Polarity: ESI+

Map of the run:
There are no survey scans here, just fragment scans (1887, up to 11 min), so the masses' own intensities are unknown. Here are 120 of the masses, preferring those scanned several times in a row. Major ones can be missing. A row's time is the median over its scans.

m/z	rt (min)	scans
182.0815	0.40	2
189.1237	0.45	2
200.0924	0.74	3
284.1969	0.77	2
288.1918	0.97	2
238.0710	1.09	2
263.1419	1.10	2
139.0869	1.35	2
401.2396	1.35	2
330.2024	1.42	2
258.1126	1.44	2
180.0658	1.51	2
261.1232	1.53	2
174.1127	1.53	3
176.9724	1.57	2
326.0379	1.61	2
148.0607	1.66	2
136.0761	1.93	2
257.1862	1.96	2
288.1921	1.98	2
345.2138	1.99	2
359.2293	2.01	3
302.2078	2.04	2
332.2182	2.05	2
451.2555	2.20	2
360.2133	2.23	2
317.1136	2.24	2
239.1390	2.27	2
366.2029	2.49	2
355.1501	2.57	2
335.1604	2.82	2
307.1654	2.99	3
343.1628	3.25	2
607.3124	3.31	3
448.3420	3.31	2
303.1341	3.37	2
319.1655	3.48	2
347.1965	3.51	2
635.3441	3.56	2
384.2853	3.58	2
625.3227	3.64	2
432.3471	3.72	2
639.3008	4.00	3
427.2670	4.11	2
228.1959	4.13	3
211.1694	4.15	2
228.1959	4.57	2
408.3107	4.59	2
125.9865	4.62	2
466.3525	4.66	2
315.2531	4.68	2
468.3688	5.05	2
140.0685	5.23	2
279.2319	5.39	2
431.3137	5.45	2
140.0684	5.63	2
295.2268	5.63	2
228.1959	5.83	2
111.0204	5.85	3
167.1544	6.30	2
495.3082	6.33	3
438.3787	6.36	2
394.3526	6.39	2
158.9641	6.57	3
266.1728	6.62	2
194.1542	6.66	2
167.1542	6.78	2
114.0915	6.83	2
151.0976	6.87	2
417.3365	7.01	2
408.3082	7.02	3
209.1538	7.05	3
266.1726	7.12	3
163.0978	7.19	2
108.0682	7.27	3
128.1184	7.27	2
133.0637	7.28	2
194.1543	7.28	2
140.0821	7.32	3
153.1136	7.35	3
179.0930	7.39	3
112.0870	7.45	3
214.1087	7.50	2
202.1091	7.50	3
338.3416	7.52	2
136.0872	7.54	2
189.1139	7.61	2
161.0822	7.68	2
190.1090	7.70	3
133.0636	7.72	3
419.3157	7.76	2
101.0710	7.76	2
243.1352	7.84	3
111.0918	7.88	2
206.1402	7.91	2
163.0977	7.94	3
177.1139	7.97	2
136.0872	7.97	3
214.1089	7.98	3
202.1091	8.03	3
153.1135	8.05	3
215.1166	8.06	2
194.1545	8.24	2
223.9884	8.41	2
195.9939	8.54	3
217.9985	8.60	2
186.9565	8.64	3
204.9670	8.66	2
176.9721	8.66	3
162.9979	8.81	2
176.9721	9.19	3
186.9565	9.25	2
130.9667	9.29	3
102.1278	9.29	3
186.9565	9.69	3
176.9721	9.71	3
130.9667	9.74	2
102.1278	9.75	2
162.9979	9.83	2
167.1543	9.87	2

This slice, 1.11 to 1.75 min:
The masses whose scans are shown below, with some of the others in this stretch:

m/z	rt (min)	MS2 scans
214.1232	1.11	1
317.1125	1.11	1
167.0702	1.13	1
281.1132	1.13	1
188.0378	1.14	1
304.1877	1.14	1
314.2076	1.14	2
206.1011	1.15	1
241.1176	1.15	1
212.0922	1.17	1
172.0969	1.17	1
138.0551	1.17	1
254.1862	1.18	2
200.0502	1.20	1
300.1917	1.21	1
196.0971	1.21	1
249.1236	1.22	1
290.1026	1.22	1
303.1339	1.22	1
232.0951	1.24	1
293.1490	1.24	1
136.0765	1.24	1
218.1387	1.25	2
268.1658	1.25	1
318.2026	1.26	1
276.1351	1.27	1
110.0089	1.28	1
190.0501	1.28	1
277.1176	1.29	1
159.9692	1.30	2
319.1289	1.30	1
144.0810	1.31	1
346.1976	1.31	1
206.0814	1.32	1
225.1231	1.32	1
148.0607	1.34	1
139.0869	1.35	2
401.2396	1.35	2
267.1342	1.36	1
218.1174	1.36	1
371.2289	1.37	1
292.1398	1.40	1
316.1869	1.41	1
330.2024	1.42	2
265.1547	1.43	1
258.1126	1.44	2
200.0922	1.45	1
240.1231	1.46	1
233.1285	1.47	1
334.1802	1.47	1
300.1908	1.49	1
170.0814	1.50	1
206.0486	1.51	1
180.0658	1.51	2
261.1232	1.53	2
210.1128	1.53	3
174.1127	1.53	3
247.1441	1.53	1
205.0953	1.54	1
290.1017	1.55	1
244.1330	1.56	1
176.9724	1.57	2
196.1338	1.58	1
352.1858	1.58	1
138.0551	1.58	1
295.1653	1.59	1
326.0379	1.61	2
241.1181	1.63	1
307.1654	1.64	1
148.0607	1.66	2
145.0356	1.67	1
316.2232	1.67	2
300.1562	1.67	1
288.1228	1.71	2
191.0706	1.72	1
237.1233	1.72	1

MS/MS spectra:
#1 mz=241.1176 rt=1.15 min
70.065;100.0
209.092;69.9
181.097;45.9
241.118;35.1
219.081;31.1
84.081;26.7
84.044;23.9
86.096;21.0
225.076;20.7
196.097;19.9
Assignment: Precursor loses CH4O to 209.092, CH3NO to 196.097, C2H4O2 to 181.097. Formula candidates: C11H17N2O4+ 0.82. Top candidate: [M+H]+ of C11H16N2O4. If C11H17N2O4+: assigned product ions: 209.092 C10H13N2O3+, 196.097 C10H14NO3+, 181.097 C9H13N2O2+, 86.096 C5H12N+, 84.081 C5H10N+, 84.044 C4H6NO+, 70.065 C4H8N+. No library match.

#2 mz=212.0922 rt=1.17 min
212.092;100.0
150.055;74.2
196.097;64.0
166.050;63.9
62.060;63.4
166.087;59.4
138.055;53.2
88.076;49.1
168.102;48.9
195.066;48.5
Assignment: Ion C10H14NO4+, likely [M+H]+ of C10H13NO4; structure open.
Fragment ions:
62.060 C2H8NO+ (C8H6O3 lost)
88.076 C4H10NO+ (C6H4O3 lost)
138.055 C7H8NO2+ (C3H6O2 lost)
150.055 C8H8NO2+ (C2H6O2 lost)
166.050 C8H8NO3+ (C2H6O lost)
166.087 C9H12NO2+ (CH2O2 lost)
168.102 C9H14NO2+ (CO2 lost)
195.066 C10H11O4+ (NH3 lost)
212.092 C10H14NO4+ (precursor)
Ranked candidates for C10H13NO4 [M+H]+:
18% methyldopa, CC(N)(Cc1ccc(O)c(O)c1)C(=O)O
4% OCCn1c(O)c2c(c1O)C1CCC2O1
78% not listed

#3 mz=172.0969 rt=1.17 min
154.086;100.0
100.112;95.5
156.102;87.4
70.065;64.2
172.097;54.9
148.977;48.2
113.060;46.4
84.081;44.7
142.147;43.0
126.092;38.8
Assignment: Ion C8H14NO3+, likely [M+H]+ of C8H13NO3; structure open.
Fragment ions:
70.065 C4H8N+ (C4H6O3 lost)
84.081 C5H10N+ (C3H4O3 lost)
100.112 C6H14N+ (C2O3 lost)
113.060 C6H9O2+ (C2H5NO lost)
126.092 C7H12NO+ (CH2O2 lost)
154.086 C8H12NO2+ (H2O lost)
172.097 C8H14NO3+ (precursor)

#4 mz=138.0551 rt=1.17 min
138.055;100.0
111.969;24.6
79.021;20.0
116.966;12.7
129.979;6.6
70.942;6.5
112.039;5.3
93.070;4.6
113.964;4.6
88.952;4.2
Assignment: Tentative composition C7H8NO2+.

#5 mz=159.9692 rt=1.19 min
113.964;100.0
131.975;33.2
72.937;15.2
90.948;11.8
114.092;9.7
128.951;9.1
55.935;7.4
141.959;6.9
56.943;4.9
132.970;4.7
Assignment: Reads as inorganic or metal-containing ion.

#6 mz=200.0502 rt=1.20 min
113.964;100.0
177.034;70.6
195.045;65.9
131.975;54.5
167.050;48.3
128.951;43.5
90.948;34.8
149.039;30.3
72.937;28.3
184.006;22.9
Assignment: No confident formula. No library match.

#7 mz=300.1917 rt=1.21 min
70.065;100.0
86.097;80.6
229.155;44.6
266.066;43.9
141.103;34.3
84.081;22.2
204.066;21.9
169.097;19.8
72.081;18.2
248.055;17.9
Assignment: Ion C14H26N3O4+, likely [M+H]+ of C14H25N3O4; structure open.
Fragment ions:
70.065 C4H8N+
72.081 C4H10N+
84.081 C5H10N+
86.097 C5H12N+
141.103 C7H13N2O+ (C7H13NO3 lost)
169.097 C8H13N2O2+ (C6H13NO2 lost)
229.155 C11H21N2O3+ (C3H5NO lost)
Ranked candidates for C14H25N3O4 [M+H]+:
18% Ala-Pro-Ile, CCC(C)C(NC(=O)C1CCCN1C(=O)C(C)N)C(=O)O
82% not listed

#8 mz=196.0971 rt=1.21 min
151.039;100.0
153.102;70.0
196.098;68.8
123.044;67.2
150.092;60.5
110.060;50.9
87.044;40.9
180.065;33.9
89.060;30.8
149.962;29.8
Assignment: Tentative composition C10H14NO3+. A better scan would help confirm this.
Fragment ions:
87.044 C4H7O2+ (C6H7NO lost)
89.060 C4H9O2+ (C6H5NO lost)
110.060 C6H8NO+ (C4H6O2 lost)
123.044 C7H7O2+ (C3H7NO lost)
150.092 C9H12NO+ (CH2O2 lost)
151.039 C8H7O3+ (C2H7N lost)
180.065 C9H10NO3+ (CH4 lost)
196.098 C10H14NO3+ (precursor)

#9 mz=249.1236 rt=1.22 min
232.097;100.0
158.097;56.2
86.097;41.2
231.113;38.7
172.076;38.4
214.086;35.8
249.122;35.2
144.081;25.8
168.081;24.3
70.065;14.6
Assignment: The ion is C13H17N2O3+.
Fragment ions:
70.065 C4H8N+ (C9H9NO3 lost)
86.097 C5H12N+ (C8H5NO3 lost)
144.081 C10H10N+ (C3H7NO3 lost)
158.097 C11H12N+ (C2H5NO3 lost)
168.081 C12H10N+
172.076 C11H10NO+ (C2H7NO2 lost)
214.086 C13H12NO2+ (H2O + NH3 lost)
231.113 C13H15N2O2+ (H2O lost)
232.097 C13H14NO3+ (NH3 lost)
249.122 C13H17N2O3+ (precursor)
Ranked candidates for C13H16N2O3 [M+H]+:
20% 2-amino-3-[2-(2-hydroxyethyl)-1H-indol-3-yl]propanoic acid, NC(Cc1c(CCO)[nH]c2ccccc12)C(=O)O
80% not listed

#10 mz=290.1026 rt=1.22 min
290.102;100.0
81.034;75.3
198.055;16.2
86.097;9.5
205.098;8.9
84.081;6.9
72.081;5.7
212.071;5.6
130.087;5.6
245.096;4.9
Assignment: Ion C15H16NO5+, likely [M+H]+ of C15H15NO5; structure open.
Fragment ions:
72.081 C4H10N+
81.034 C5H5O+
84.081 C5H10N+
198.055 C12H8NO2+ (C3H8O3 lost)
212.071 C13H10NO2+ (C2H6O3 lost)
290.102 C15H16NO5+ (precursor)

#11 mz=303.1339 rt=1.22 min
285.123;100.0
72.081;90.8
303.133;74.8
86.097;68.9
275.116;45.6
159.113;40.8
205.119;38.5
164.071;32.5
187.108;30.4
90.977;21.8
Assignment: Level 4: C16H18N2O4 | [M+H]+.
Fragment ions:
72.081 C4H10N+
86.097 C5H12N+
164.071 C9H10NO2+ (C7H9NO2 lost)
187.108 C8H15N2O3+ (C8H4O lost)
275.116 C15H17NO4+•
285.123 C16H17N2O3+ (H2O lost)
303.133 C16H19N2O4+ (precursor)

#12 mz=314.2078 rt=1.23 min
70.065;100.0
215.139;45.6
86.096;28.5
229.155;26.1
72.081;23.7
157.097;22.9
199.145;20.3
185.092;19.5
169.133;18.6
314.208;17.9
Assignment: Ion C15H28N3O4+, likely [M+H]+ of C15H27N3O4; structure open.
Fragment ions:
70.065 C4H8N+
72.081 C4H10N+
86.096 C5H12N+
157.097 C7H13N2O2+ (C8H15NO2 lost)
169.133 C9H17N2O+ (C6H11NO3 lost)
185.092 C8H13N2O3+ (C7H15NO lost)
199.145 C10H19N2O2+ (C5H9NO2 lost)
215.139 C10H19N2O3+ (C5H9NO lost)
229.155 C11H21N2O3+ (C4H7NO lost)
314.208 C15H28N3O4+ (precursor)

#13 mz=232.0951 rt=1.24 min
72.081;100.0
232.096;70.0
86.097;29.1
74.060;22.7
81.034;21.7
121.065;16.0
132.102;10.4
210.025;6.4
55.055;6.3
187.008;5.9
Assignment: Small ions: 132.102 C6H14NO2+, 121.065 C8H9O+, 86.097 C5H12N+, 81.034 C5H5O+, 74.060 C3H8NO+, 72.081 C4H10N+, 55.055 C4H7+. Often a marker: 86.097 (leucine or isoleucine immonium); isomers are possible. No confident formula. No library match.

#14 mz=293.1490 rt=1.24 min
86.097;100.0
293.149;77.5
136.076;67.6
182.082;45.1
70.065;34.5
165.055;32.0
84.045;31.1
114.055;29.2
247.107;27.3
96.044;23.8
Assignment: Tentative composition C15H21N2O4+. A better scan would help confirm this.
Fragment ions:
70.065 C4H8N+
84.045 C4H6NO+
86.097 C5H12N+
96.044 C5H6NO+ (C10H15NO3 lost)
114.055 C5H8NO2+ (C10H13NO2 lost)
136.076 C8H10NO+ (C7H11NO3 lost)
165.055 C9H9O3+ (C6H12N2O lost)
182.082 C9H12NO3+ (C6H9NO lost)
247.107 C13H15N2O3+ (C2H6O lost)
293.149 C15H21N2O4+ (precursor)

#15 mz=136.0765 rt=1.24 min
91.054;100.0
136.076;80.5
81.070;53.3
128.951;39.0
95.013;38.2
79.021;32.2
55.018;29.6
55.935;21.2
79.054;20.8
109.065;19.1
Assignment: Precursor loses HCN to 109.065, CH3NO to 91.054. Small ions: 109.065 C7H9O+, 91.054 C7H7+, 81.070 C6H9+, 79.054 C6H7+, 55.018 C3H3O+. Often a marker: 91.054 (benzyl or tropylium); isomers are possible. No confident formula. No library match.

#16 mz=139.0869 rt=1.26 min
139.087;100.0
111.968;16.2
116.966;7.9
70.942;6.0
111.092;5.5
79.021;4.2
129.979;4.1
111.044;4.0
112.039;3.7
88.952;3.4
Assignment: Tentative composition C7H11N2O+. Possibly formed in the source.

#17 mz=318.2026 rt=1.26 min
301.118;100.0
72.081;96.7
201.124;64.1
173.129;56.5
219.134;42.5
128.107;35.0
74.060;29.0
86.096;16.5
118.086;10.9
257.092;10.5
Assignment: Ion C14H28N3O5+, likely [M+H]+ of C14H27N3O5; structure open.
Fragment ions:
72.081 C4H10N+
74.060 C3H8NO+
86.096 C5H12N+
118.086 C5H12NO2+
128.107 C7H14NO+ (C7H14N2O4 lost)
173.129 C8H17N2O2+ (C6H11NO3 lost)
201.124 C9H17N2O3+ (C5H11NO2 lost)
219.134 C9H19N2O4+ (C5H9NO lost)
Ranked candidates for C14H27N3O5 [M+H]+:
49% Val-Thr-Val, CC(C)C(N)C(=O)NC(C(=O)NC(C(=O)O)C(C)C)C(C)O
51% not listed

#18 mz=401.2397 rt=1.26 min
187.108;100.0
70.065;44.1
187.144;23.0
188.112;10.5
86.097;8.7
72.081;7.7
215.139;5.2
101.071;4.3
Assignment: Ion C18H33N4O6+, likely [M+H]+ of C18H32N4O6; structure open.
Fragment ions:
70.065 C4H8N+
72.081 C4H10N+
86.097 C5H12N+
101.071 C4H9N2O+
187.108 C8H15N2O3+
187.144 C9H19N2O2+
215.139 C10H19N2O3+ (C8H14N2O3 lost)
Ranked candidates for C18H32N4O6 [M+H]+:
8% CCC(C)C(NC(=O)C(N)C(C)O)C(=O)N1CCCC1C(=O)NC(C)C(=O)O (in silico)
6% CC(C)CC(NC(=O)C(N)C(C)O)C(=O)N1CCCC1C(=O)NC(C)C(=O)O (in silico)
86% not listed

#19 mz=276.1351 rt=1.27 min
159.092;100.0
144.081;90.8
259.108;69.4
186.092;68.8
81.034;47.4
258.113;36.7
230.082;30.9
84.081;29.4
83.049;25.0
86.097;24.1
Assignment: Tentative composition C14H18N3O3+.
Fragment ions:
81.034 C5H5O+ (C9H13N3O2 lost)
83.049 C5H7O+ (C9H11N3O2 lost)
84.081 C5H10N+ (C9H8N2O3 lost)
86.097 C5H12N+ (C9H6N2O3 lost)
144.081 C10H10N+ (C4H8N2O3 lost)
159.092 C10H11N2+ (C4H7NO3 lost)
186.092 C12H12NO+ (C2H6N2O2 lost)
230.082 C13H12NO3+ (CH6N2 lost)
259.108 C14H15N2O3+ (NH3 lost)
Ranked candidates for C14H17N3O3 [M+H]+:
39% tryptophylalanine, CC(NC(=O)C(N)Cc1c[nH]c2ccccc12)C(=O)O
7% Alanyl-tryptophan, CC(N)C(=O)NC(Cc1c[nH]c2ccccc12)C(=O)O
54% not listed

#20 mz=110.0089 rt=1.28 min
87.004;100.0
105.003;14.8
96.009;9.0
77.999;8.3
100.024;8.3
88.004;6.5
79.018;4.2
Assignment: Likely magnesium adduct ion: MgC3H4NO2+.

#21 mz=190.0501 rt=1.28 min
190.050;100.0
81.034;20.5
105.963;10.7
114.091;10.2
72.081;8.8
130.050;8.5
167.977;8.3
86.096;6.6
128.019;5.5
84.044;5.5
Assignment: Tentative composition C10H8NO3+. A better scan would help confirm this.

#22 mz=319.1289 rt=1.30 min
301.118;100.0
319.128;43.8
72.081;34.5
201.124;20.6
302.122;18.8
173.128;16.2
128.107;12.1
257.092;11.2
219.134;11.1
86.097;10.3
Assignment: Tentative composition C16H19N2O5+. A better scan would help confirm this.
Fragment ions:
72.081 C4H10N+
86.097 C5H12N+
128.107 C7H14NO+ (C9H5NO4 lost)
257.092 C14H13N2O3+ (C2H6O2 lost)
301.118 C16H17N2O4+ (H2O lost)
319.128 C16H19N2O5+ (precursor)
Ranked candidates for C16H18N2O5 [M+H]+:
7% OCc1cc2c([nH]c3ccccc32)c(C(O)C(O)C(O)CO)n1
3% 1-(1H-perimidin-2-yl)pentane-1,2,3,4,5-pentol, OCC(O)C(O)C(O)C(O)C1=Nc2cccc3cccc(c23)N1
90% not listed

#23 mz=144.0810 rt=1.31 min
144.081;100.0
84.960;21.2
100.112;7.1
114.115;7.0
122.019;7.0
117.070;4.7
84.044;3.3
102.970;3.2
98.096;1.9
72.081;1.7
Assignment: Tentative composition C10H10N+. This ion alone may not settle the call.

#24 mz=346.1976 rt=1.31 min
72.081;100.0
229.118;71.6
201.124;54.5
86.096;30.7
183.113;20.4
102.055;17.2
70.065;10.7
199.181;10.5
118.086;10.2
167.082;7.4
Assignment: Ion C15H28N3O6+, likely [M+H]+ of C15H27N3O6; structure open.
Fragment ions:
70.065 C4H8N+
72.081 C4H10N+
86.096 C5H12N+
102.055 C4H8NO2+
118.086 C5H12NO2+
167.082 C8H11N2O2+ (C7H17NO4 lost)
183.113 C9H15N2O2+ (C6H13NO4 lost)
199.181 C11H23N2O+ (C4H5NO5 lost)
201.124 C9H17N2O3+ (C6H11NO3 lost)
229.118 C10H17N2O4+ (C5H11NO2 lost)
Ranked candidates for C15H27N3O6 [M+H]+:
28% Val-Glu-Val, CC(C)C(N)C(=O)NC(CCC(=O)O)C(=O)NC(C(=O)O)C(C)C
10% Glu-Val-Val, CC(C)C(NC(=O)C(NC(=O)C(N)CCC(=O)O)C(C)C)C(=O)O
62% not listed

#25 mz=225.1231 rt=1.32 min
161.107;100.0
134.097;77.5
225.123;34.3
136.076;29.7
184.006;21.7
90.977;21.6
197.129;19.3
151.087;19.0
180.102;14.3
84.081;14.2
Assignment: The ion is C11H17N2O3+.
Fragment ions:
84.081 C5H10N+ (C6H7NO3 lost)
134.097 C9H12N+ (C2H5NO3 lost)
136.076 C8H10NO+ (C3H7NO2 lost)
151.087 C8H11N2O+ (C3H6O2 lost)
161.107 C10H13N2+ (CH2O2 + H2O lost)
180.102 C10H14NO2+ (CH3NO lost)
197.129 C10H17N2O2+ (CO lost)
225.123 C11H17N2O3+ (precursor)

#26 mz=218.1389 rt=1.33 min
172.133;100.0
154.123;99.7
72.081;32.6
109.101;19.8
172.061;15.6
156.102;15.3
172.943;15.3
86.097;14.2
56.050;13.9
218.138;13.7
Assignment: The ion is C10H20NO4+.
Fragment ions:
56.050 C3H6N+ (C7H14O4 lost)
72.081 C4H10N+ (C6H10O4 lost)
86.097 C5H12N+ (C5H8O4 lost)
109.101 C8H13+ (C2H7NO4 lost)
154.123 C9H16NO+ (CH2O2 + H2O lost)
156.102 C8H14NO2+ (C2H6O2 lost)
172.133 C9H18NO2+ (CH2O2 lost)
218.138 C10H20NO4+ (precursor)

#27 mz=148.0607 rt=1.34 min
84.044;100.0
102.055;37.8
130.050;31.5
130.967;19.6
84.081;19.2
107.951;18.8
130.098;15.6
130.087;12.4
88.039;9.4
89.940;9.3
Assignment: glutamic acid, NC(CCC(=O)O)C(=O)O; C5H9NO4, [M+H]+. No standard was run.
Fragment ions:
84.044 C4H6NO+ (CH2O2 + H2O lost)
88.039 C3H6NO2+ (C2H4O2 lost)
102.055 C4H8NO2+ (CH2O2 lost)
130.050 C5H8NO3+ (H2O lost)
Ranked candidates for C5H9NO4 [M+H]+:
91% glutamic acid, NC(CCC(=O)O)C(=O)O
9% not listed

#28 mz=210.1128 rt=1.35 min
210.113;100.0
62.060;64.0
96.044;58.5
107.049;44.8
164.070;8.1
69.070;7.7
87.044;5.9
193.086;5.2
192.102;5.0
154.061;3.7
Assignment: Ion C11H16NO3+, likely [M+H]+ of C11H15NO3; structure open.
Fragment ions:
62.060 C2H8NO+ (C9H8O2 lost)
69.070 C5H9+ (C6H7NO3 lost)
87.044 C4H7O2+ (C7H9NO lost)
96.044 C5H6NO+ (C6H10O2 lost)
107.049 C7H7O+ (C4H9NO2 lost)
164.070 C9H10NO2+ (C2H6O lost)
192.102 C11H14NO2+ (H2O lost)
193.086 C11H13O3+ (NH3 lost)
210.113 C11H16NO3+ (precursor)
Ranked candidates for C11H15NO3 [M+H]+:
18% N-(2-hydroxyethyl)-3-(4-hydroxyphenyl)propanamide, O=C(CCc1ccc(O)cc1)NCCO
11% NCCOC(=O)CCc1ccccc1O
9% NCCOC(=O)CCc1ccc(O)cc1 (in silico)
62% not listed

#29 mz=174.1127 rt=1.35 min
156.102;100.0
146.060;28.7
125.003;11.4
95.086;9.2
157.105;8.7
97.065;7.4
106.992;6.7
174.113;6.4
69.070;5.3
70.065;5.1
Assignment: Ion C8H16NO3+, likely [M+H]+ of C8H15NO3; structure open.
Fragment ions:
69.070 C5H9+ (C3H7NO3 lost)
70.065 C4H8N+ (C4H8O3 lost)
95.086 C7H11+ (CH5NO3 lost)
97.065 C6H9O+ (C2H7NO2 lost)
156.102 C8H14NO2+ (H2O lost)
174.113 C8H16NO3+ (precursor)
Ranked candidates for C8H15NO3 [M+H]+:
10% 8-amino-3-oxooctanoic acid, NCCCCCC(=O)CC(=O)O
90% not listed

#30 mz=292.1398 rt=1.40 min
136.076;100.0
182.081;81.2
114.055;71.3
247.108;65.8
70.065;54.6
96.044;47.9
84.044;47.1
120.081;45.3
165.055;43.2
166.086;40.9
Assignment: Formula candidates: C12H22NO7+ 0.64. Top candidate: [M+H]+ of C12H21NO7. If C12H22NO7+: assigned product ions: 182.081 C9H12NO3+, 166.086 C9H12NO2+, 165.055 C9H9O3+, 136.076 C8H10NO+, 120.081 C8H10N+, 114.055 C5H8NO2+, 96.044 C5H6NO+, 84.044 C4H6NO+, 70.065 C4H8N+. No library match.

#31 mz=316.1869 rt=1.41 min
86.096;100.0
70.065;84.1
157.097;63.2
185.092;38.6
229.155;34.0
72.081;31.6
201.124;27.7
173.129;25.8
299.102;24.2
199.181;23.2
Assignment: Ion C14H26N3O5+, likely [M+H]+ of C14H25N3O5; structure open.
Fragment ions:
70.065 C4H8N+
72.081 C4H10N+
86.096 C5H12N+
157.097 C7H13N2O2+ (C7H13NO3 lost)
173.129 C8H17N2O2+ (C6H9NO3 lost)
185.092 C8H13N2O3+ (C6H13NO2 lost)
199.181 C11H23N2O+ (C3H3NO4 lost)
201.124 C9H17N2O3+ (C5H9NO2 lost)
229.155 C11H21N2O3+ (C3H5NO2 lost)
Ranked candidates for C14H25N3O5 [M+H]+:
55% Ser-Pro-Ile, CCC(C)C(NC(=O)C1CCCN1C(=O)C(N)CO)C(=O)O
10% Ser-Pro-Leu, CC(C)CC(NC(=O)C1CCCN1C(=O)C(N)CO)C(=O)O
35% not listed

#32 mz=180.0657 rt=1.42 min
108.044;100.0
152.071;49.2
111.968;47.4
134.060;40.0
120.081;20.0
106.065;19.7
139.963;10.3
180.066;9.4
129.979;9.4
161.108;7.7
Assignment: The ion is C9H10NO3+.
Fragment ions:
106.065 C7H8N+ (C2H2O3 lost)
108.044 C6H6NO+ (C3H4O2 lost)
134.060 C8H8NO+ (CH2O2 lost)
152.071 C8H10NO2+ (CO lost)
180.066 C9H10NO3+ (precursor)
Ranked candidates:
12% 2-[2-formyl-5-(hydroxymethyl)pyrrol-1-yl]propanoic acid, CC(C(=O)O)n1c(C=O)ccc1CO as [M+H-H2O]+ (in silico)
8% CC1C(=O)OCc2ccc(C=O)n21 as [M+H]+
80% not listed

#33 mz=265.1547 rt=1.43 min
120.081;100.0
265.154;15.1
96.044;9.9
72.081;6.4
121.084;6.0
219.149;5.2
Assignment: [M+H]+, C14H20N2O3, C(N)(Cc1ccccc1)C(=O)NC(C(=O)O)C(C)C, Phenylalanylvaline [level 2].
Fragment ions:
72.081 C4H10N+ valine immonium
120.081 C8H10N+ phenylalanine immonium
219.149 C13H19N2O+ (CH2O2 lost)
265.154 C14H21N2O3+ (precursor)

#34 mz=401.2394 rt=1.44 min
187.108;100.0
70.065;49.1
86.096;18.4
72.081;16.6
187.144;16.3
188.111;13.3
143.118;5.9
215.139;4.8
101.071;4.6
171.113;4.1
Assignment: Ion C18H33N4O6+, likely [M+H]+ of C18H32N4O6; structure open.
Fragment ions:
70.065 C4H8N+
72.081 C4H10N+
86.096 C5H12N+
101.071 C4H9N2O+
143.118 C7H15N2O+
171.113 C8H15N2O2+
187.108 C8H15N2O3+
187.144 C9H19N2O2+
215.139 C10H19N2O3+ (C8H14N2O3 lost)
Ranked candidates for C18H32N4O6 [M+H]+:
8% CCC(C)C(NC(=O)C(N)C(C)O)C(=O)N1CCCC1C(=O)NC(C)C(=O)O (in silico)
6% CC(C)CC(NC(=O)C(N)C(C)O)C(=O)N1CCCC1C(=O)NC(C)C(=O)O (in silico)
86% not listed

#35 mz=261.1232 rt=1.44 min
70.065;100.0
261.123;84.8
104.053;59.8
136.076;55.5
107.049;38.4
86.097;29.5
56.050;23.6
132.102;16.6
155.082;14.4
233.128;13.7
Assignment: cyclo(tyrosyl-prolyl), O=C1NC(Cc2ccc(O)cc2)C(=O)N2CCCC12 or a close isomer (C14H16N2O3, [M+H]+).
Fragment ions:
56.050 C3H6N+
70.065 C4H8N+ (C10H9NO3 lost)
86.097 C5H12N+ (C9H5NO3 lost)
107.049 C7H7O+ (C7H10N2O2 lost)
136.076 C8H10NO+ (C6H7NO2 lost)
155.082 C7H11N2O2+ (C7H6O lost)
233.128 C13H17N2O2+ (CO lost)
261.123 C14H17N2O3+ (precursor)

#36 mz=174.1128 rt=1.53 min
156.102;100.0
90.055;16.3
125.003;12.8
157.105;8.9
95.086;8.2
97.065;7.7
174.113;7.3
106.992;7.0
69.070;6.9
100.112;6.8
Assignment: Ion C8H16NO3+, likely [M+H]+ of C8H15NO3; structure open.
Fragment ions:
69.070 C5H9+ (C3H7NO3 lost)
90.055 C3H8NO2+ (C5H8O lost)
95.086 C7H11+ (CH5NO3 lost)
97.065 C6H9O+ (C2H7NO2 lost)
100.112 C6H14N+ (C2H2O3 lost)
156.102 C8H14NO2+ (H2O lost)
174.113 C8H16NO3+ (precursor)

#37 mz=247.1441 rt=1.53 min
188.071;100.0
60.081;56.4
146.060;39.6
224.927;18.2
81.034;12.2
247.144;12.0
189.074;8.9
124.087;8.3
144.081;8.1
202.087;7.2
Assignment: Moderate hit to Hypaphorine, C[N+](C)(C)C(Cc1c[nH]c2ccccc12)C(=O)[O-]; C14H18N2O2 as [M+H]+. The formula is firmer than the structure.
Fragment ions:
60.081 C3H10N+ (C11H9NO2 lost)
144.081 C10H10N+ (C4H9NO2 lost)
146.060 C9H8NO+ (C5H11NO lost)
188.071 C11H10NO2+ (C3H9N lost)
247.144 C14H19N2O2+ (precursor)

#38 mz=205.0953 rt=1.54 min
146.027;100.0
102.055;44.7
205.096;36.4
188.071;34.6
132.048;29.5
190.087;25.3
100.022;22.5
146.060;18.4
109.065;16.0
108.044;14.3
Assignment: Small ions: 109.065 C7H9O+, 108.044 C6H6NO+, 102.055 C4H8NO2+. No confident formula. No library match.

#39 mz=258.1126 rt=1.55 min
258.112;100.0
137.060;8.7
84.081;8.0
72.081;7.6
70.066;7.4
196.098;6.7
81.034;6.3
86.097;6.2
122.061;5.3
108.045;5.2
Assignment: Tentative composition C15H16NO3+.
Fragment ions:
70.066 C4H8N+ (C11H8O3 lost)
72.081 C4H10N+ (C11H6O3 lost)
81.034 C5H5O+ (C10H11NO2 lost)
84.081 C5H10N+ (C10H6O3 lost)
108.045 C6H6NO+ (C9H10O2 lost)
122.061 C7H8NO+ (C8H8O2 lost)
137.060 C8H9O2+ (C7H7NO lost)
258.112 C15H16NO3+ (precursor)

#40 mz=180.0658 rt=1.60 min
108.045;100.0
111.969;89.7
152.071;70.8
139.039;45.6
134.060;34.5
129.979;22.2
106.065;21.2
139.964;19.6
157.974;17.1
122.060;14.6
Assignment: The ion is C9H10NO3+.
Fragment ions:
106.065 C7H8N+ (C2H2O3 lost)
108.045 C6H6NO+ (C3H4O2 lost)
122.060 C7H8NO+ (C2H2O2 lost)
134.060 C8H8NO+ (CH2O2 lost)
139.039 C7H7O3+ (C2H3N lost)
152.071 C8H10NO2+ (CO lost)
Ranked candidates:
9% 2-[2-formyl-5-(hydroxymethyl)pyrrol-1-yl]propanoic acid, CC(C(=O)O)n1c(C=O)ccc1CO as [M+H-H2O]+ (in silico)
8% CC1C(=O)OCc2ccc(C=O)n21 as [M+H]+
83% not listed

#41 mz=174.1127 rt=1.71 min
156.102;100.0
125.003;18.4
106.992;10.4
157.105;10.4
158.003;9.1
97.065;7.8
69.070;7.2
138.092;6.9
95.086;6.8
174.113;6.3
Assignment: Ion C8H16NO3+, likely [M+H]+ of C8H15NO3; structure open.
Fragment ions:
69.070 C5H9+ (C3H7NO3 lost)
95.086 C7H11+ (CH5NO3 lost)
97.065 C6H9O+ (C2H7NO2 lost)
138.092 C8H12NO+ (2 H2O lost)
156.102 C8H14NO2+ (H2O lost)
174.113 C8H16NO3+ (precursor)
Ranked candidates for C8H15NO3 [M+H]+:
10% 8-amino-3-oxooctanoic acid, NCCCCCC(=O)CC(=O)O
90% not listed

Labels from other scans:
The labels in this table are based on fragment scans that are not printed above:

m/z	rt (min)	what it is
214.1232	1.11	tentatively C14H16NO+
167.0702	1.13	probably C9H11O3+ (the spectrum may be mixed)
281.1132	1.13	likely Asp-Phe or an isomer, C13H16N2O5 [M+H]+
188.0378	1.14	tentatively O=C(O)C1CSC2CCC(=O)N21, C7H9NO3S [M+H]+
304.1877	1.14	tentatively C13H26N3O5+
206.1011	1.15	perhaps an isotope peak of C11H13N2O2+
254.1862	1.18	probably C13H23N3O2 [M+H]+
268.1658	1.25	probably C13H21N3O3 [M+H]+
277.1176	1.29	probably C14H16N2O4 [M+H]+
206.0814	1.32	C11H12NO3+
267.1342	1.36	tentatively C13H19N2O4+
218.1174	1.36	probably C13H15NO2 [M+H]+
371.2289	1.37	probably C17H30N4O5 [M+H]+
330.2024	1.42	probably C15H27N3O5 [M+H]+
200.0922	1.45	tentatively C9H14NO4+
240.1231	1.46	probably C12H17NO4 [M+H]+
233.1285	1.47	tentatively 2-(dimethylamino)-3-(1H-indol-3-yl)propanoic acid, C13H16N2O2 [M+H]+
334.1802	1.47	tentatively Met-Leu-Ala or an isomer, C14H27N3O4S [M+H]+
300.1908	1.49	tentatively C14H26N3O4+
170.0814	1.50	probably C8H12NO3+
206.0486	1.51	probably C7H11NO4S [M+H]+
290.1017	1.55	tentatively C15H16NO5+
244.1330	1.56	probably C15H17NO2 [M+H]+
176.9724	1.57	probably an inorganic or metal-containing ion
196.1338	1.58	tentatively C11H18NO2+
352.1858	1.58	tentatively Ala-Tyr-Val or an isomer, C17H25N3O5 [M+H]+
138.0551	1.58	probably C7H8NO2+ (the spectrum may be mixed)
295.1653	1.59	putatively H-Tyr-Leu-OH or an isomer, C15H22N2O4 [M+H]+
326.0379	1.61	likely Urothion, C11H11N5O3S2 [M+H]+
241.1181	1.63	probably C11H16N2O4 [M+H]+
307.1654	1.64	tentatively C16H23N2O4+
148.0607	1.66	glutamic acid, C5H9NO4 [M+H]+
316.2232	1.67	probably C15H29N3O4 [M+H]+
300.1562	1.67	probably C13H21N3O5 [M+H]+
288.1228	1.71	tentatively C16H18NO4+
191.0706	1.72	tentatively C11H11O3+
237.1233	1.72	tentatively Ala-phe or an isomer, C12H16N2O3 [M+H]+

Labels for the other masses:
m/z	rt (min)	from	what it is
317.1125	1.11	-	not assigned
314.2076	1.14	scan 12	probably C15H27N3O4 [M+H]+
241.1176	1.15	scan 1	not assigned
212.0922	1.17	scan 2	probably C10H13NO4 [M+H]+
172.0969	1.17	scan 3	probably C8H13NO3 [M+H]+
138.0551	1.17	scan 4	tentatively C7H8NO2+
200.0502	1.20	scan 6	not assigned
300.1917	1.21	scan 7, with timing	probably [M+H-H2O]+ of the molecule that gives 318.2026 (C14H27N3O5)
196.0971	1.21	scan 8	tentatively C10H14NO3+
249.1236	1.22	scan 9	C13H17N2O3+
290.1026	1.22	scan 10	probably C15H15NO5 [M+H]+
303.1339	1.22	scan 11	probably C16H18N2O4 [M+H]+
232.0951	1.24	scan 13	not assigned
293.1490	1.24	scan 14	tentatively C15H21N2O4+
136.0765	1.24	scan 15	not assigned
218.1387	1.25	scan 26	C10H20NO4+
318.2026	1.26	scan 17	probably C14H27N3O5 [M+H]+
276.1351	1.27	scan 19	tentatively C14H18N3O3+
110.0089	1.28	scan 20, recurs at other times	probably a magnesium adduct ion (perhaps background, or a peak's tail)
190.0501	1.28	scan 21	tentatively C10H8NO3+
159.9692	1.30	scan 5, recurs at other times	probably an inorganic or metal-containing ion (perhaps background, or a peak's tail)
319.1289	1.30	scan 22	tentatively C16H19N2O5+
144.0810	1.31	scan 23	tentatively C10H10N+
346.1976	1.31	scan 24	probably C15H27N3O6 [M+H]+
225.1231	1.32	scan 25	C11H17N2O3+
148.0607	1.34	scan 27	glutamic acid, C5H9NO4 [M+H]+
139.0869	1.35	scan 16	tentatively C7H11N2O+
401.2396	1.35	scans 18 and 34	probably C18H32N4O6 [M+H]+
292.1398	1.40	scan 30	not assigned
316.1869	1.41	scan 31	probably C14H25N3O5 [M+H]+
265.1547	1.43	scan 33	putatively Phenylalanylvaline, C14H20N2O3 [M+H]+
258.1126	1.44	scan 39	tentatively C15H16NO3+
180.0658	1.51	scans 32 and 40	C9H10NO3+
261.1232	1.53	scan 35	cyclo(tyrosyl-prolyl) or an isomer, C14H16N2O3 [M+H]+
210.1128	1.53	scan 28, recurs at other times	probably C11H15NO3 [M+H]+ (perhaps background, or a peak's tail)
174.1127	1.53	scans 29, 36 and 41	probably C8H15NO3 [M+H]+
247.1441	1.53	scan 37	tentatively Hypaphorine or an isomer, C14H18N2O2 [M+H]+
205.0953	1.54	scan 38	not assigned
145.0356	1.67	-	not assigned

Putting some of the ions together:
- At 1.26 min, 2 masses probably come from one molecule, C14H27N3O5: 318.2026 [M+H]+ and 300.1917 [M+H-H2O]+.